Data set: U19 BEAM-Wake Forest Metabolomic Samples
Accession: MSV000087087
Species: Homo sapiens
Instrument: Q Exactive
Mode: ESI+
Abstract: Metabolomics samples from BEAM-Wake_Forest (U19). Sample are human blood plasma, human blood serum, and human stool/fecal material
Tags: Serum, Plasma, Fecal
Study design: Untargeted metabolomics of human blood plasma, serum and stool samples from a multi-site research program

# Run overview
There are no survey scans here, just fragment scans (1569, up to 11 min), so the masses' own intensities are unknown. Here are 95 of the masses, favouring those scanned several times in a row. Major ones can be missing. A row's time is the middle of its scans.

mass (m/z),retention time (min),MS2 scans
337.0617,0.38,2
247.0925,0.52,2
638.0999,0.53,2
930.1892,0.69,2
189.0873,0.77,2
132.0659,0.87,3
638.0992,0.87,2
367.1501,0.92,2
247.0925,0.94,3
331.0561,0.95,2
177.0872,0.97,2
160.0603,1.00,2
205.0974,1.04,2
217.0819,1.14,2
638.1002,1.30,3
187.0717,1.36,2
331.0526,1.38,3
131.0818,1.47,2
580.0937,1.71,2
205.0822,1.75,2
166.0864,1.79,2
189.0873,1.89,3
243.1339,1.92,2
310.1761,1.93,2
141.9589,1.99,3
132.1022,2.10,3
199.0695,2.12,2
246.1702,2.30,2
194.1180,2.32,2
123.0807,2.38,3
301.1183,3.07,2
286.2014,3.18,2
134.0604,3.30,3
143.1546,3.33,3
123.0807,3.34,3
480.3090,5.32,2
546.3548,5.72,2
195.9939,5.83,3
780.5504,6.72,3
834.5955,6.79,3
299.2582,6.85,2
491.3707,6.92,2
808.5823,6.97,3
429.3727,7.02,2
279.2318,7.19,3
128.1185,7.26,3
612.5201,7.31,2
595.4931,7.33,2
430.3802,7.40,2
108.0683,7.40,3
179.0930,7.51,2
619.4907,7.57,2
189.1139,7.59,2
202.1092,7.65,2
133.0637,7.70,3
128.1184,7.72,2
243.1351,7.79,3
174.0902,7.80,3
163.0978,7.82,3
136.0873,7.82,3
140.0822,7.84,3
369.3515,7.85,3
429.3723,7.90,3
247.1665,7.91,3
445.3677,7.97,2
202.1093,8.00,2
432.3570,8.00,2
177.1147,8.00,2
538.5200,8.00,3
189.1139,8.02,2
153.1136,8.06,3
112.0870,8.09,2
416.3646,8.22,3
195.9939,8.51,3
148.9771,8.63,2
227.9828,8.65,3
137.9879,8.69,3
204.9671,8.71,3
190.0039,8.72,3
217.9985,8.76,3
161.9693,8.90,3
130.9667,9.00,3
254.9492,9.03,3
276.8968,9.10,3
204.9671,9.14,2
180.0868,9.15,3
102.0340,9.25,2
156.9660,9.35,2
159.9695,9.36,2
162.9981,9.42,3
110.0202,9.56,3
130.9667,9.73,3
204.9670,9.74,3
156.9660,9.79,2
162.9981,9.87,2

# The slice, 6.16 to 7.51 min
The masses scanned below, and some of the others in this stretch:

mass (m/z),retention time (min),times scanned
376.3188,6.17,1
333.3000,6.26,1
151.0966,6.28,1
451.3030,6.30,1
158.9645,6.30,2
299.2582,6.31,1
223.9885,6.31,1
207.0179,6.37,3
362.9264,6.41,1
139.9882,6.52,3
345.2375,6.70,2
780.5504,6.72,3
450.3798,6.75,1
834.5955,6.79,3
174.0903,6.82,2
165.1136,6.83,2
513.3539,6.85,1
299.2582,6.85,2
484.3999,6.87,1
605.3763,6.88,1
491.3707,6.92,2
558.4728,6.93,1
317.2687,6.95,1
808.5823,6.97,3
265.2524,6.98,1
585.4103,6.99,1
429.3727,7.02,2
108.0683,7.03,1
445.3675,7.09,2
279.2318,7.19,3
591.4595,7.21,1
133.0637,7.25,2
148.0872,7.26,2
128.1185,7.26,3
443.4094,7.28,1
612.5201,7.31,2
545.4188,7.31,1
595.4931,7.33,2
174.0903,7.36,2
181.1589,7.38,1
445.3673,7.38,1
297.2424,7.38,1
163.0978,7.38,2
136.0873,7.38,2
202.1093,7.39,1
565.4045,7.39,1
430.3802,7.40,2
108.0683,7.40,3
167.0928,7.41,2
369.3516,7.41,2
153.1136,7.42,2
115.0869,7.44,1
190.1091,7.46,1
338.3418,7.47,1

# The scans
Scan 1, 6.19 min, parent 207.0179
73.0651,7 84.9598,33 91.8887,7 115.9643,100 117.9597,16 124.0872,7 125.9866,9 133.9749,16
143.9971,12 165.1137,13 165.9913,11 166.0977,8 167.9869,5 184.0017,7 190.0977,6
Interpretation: Likely inorganic or metal-containing ion. This scan alone may not settle the call. (p = 0.78)

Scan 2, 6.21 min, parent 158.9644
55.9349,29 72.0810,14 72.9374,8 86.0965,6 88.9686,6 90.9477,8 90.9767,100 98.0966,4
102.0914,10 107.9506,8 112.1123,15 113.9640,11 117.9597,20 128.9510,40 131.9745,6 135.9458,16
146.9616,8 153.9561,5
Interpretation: Likely salt cluster ion. (p = 0.80)

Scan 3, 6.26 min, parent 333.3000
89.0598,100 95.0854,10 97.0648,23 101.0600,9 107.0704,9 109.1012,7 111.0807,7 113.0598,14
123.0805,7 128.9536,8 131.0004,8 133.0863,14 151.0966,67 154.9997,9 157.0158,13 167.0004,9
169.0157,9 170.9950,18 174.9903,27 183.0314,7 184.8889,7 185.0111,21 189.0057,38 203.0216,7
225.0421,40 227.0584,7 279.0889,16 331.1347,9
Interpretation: [M+H]+ of C19H40O4; a weak lead is 2-[2-(2-tridecoxyethoxy)ethoxy]ethanol, CCCCCCCCCCCCCOCCOCCOCCO or something close to it. (p = 0.61) Class: Organooxygen compounds.

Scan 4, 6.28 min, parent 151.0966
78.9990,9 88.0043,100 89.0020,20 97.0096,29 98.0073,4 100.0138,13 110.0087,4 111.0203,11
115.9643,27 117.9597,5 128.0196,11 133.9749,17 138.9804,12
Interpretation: Tentative composition C6H15O4+. Possibly formed in the source. Much of the strong signal is not assigned to this ion.

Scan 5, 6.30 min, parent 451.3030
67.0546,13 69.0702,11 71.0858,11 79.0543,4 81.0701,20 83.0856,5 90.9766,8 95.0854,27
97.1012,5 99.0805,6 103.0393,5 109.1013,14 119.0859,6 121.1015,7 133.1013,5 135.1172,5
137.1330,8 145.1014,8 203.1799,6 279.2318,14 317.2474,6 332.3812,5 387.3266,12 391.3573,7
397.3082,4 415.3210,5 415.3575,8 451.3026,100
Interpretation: Tentative composition C24H44NaO6+. (p = 0.54)

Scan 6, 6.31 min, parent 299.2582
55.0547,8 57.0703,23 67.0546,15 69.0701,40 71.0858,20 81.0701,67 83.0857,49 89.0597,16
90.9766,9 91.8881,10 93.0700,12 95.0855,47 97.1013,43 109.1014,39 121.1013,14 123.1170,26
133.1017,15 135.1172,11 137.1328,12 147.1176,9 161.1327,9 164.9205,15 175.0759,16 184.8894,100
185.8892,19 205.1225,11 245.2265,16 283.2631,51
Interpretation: Mass differences fit 3 H2O to 245.2265. The ion is C18H35O3+. (p = 1.00)

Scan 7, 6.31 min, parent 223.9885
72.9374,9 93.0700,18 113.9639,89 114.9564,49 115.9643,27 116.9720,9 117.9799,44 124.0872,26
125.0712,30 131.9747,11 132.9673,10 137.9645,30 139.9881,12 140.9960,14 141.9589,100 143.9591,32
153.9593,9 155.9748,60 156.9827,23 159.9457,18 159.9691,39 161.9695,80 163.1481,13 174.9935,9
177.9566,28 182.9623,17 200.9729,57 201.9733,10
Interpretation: Likely inorganic or metal-containing ion. (p = 0.80)

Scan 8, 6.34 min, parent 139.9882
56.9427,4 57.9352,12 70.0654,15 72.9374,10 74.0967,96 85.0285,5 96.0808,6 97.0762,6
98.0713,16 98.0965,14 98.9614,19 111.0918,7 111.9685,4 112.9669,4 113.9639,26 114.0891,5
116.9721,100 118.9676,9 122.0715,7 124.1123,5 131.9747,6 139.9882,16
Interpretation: Likely inorganic or metal-containing ion. This scan alone may not settle the call. (p = 0.78)

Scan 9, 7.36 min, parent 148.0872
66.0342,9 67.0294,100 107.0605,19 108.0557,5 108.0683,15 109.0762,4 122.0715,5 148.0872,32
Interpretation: The ion is C8H10N3+. (p = 1.00).
Possible structures for C8H9N3 [M+H]+ (probability):
- 19% 5,7-dimethylimidazo[1,2-a]pyrimidine, Cc1cc(C)n2ccnc2n1
- 81% something else

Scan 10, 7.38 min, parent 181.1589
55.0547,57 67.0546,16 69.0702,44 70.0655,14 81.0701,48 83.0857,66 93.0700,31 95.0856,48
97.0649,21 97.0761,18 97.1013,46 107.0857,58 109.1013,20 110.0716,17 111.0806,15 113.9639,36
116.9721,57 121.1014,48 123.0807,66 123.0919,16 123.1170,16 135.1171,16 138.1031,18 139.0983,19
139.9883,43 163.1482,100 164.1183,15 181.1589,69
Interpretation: Precursor ion composition C12H21O+; no structure assigned.

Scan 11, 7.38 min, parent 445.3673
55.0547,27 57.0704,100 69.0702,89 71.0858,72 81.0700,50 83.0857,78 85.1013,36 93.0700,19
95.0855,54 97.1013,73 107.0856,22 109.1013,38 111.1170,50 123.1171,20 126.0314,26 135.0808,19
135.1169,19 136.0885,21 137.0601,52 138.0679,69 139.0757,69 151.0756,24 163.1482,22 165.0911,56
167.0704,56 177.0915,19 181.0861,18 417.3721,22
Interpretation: The ion is C29H49O3+. (p = 0.98)

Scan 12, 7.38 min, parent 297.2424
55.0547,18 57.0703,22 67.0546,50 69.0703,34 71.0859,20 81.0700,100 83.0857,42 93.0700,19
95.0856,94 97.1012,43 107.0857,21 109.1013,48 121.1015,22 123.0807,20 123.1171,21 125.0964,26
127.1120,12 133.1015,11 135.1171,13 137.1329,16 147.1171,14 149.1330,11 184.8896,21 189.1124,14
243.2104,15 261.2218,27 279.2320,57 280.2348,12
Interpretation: The ion is C18H33O3+. (p = 1.00)

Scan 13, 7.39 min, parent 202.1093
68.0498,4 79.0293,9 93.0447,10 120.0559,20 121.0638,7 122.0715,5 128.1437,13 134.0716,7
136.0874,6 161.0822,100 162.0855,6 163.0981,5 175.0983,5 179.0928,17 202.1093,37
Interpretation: The ion is C10H12N5+. (p = 0.99)

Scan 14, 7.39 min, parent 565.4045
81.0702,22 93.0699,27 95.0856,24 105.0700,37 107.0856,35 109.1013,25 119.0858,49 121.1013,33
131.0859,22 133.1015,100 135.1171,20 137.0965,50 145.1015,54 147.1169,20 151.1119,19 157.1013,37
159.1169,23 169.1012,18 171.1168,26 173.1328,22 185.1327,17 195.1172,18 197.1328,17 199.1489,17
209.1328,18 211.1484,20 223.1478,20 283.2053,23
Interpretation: C40H53O2+; most likely C40H52O2 as [M+H]+. No structure assigned. (p = 0.97). Class: Prenol lipids.
Possible structures for C40H52O2 [M+H]+ (probability):
- 16% CC(C#CC1=C(C)CC(O)CC1(C)C)=CC=CC(C)=CC=CC=C(C)C=CC=C(C)C#CC1C(C)=CC(O)CC1(C)C
- 84% something else

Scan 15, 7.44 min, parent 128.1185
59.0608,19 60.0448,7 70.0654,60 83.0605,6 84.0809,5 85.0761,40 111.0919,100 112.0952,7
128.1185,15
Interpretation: The ion is C6H14N3+. (p = 1.00).
Possible structures for C6H13N3 [M+H]+ (probability):
- 10% 2-(2-methyl-4,5-dihydroimidazol-1-yl)ethanamine, CC1=NCCN1CCN
- 90% something else

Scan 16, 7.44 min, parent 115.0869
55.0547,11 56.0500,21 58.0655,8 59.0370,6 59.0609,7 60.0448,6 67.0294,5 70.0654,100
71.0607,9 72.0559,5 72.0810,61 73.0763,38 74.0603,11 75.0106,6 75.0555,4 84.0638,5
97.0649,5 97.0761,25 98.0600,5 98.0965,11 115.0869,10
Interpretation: C5H11N2O+; most likely C5H10N2O as [M+H]+. No structure assigned. (p = 0.90)

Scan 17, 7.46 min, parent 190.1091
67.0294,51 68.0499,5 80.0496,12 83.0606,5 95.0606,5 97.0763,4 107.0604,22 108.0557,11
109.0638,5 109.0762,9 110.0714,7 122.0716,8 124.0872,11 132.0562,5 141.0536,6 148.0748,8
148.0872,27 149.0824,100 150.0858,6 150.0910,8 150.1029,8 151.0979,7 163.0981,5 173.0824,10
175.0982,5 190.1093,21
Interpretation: The ion is C9H12N5+. (p = 0.99)

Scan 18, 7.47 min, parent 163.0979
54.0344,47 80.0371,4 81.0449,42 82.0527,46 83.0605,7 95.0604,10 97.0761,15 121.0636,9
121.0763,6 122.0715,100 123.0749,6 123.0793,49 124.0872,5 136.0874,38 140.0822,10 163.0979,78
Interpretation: The ion is C8H11N4+. (p = 1.00)

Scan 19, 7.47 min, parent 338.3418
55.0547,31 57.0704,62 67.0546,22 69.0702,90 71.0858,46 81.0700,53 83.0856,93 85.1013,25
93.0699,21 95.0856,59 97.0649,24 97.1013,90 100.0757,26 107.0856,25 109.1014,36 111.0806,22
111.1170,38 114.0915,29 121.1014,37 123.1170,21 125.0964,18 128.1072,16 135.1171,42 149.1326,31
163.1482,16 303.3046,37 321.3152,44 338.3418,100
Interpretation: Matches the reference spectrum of FA 22:1 amide: C22H43NO, ion [M+H]+. The chain is known only by its carbons and double bonds. Class: fatty acid amide.

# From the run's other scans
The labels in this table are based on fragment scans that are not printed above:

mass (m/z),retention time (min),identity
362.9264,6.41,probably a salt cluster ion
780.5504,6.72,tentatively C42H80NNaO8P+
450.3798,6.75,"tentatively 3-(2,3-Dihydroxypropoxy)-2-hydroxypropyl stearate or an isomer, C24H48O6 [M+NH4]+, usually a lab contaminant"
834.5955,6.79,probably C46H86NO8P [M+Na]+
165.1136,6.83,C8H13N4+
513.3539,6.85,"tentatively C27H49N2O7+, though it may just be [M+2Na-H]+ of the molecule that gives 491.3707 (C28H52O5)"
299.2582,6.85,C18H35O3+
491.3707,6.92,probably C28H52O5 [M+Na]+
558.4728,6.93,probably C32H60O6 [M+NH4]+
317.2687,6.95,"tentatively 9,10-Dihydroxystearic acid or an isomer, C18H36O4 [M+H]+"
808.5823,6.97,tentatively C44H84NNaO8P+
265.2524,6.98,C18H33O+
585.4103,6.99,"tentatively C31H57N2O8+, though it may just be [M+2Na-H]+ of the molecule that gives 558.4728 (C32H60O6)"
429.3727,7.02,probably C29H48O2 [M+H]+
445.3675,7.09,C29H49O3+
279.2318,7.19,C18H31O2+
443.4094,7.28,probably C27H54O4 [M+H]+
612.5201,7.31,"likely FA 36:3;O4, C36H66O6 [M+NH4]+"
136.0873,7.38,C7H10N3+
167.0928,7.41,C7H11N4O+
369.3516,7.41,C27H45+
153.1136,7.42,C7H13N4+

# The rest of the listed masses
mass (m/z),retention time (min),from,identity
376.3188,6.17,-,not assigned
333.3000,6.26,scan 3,"tentatively 2-[2-(2-tridecoxyethoxy)ethoxy]ethanol or an isomer, C19H40O4 [M+H]+, usually a lab contaminant"
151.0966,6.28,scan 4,tentatively C6H15O4+ (the spectrum may be mixed)
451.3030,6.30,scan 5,tentatively C24H44NaO6+
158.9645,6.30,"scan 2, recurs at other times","probably a salt cluster ion (perhaps background, or a peak's tail)"
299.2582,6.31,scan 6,C18H35O3+
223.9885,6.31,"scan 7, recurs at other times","probably an inorganic or metal-containing ion (perhaps background, or a peak's tail)"
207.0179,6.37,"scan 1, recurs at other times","probably an inorganic or metal-containing ion (perhaps background, or a peak's tail)"
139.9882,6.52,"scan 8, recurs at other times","probably an inorganic or metal-containing ion (perhaps background, or a peak's tail)"
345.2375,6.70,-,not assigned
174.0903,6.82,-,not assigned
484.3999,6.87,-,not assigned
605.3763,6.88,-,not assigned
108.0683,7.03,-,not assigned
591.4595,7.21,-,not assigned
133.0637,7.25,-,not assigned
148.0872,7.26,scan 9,C8H10N3+
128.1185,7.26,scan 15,C6H14N3+
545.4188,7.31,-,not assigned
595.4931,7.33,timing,probably [M+H]+ of the molecule that gives 612.5201 (likely FA 36:3;O4)
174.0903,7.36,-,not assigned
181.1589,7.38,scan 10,C12H21O+
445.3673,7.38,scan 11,C29H49O3+
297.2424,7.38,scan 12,C18H33O3+
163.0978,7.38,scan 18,C8H11N4+
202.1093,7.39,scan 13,C10H12N5+
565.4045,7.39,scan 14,probably C40H52O2 [M+H]+
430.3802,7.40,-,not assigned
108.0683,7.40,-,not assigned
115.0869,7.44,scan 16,probably C5H10N2O [M+H]+
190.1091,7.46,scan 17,C9H12N5+
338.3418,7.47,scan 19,"putatively FA 22:1 amide, C22H43NO [M+H]+, usually a lab contaminant"

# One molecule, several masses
- At 7.31 min, 2 masses probably come from one molecule, likely FA 36:3;O4 (C36H66O6): 612.5201 [M+NH4]+ and 595.4931 [M+H]+.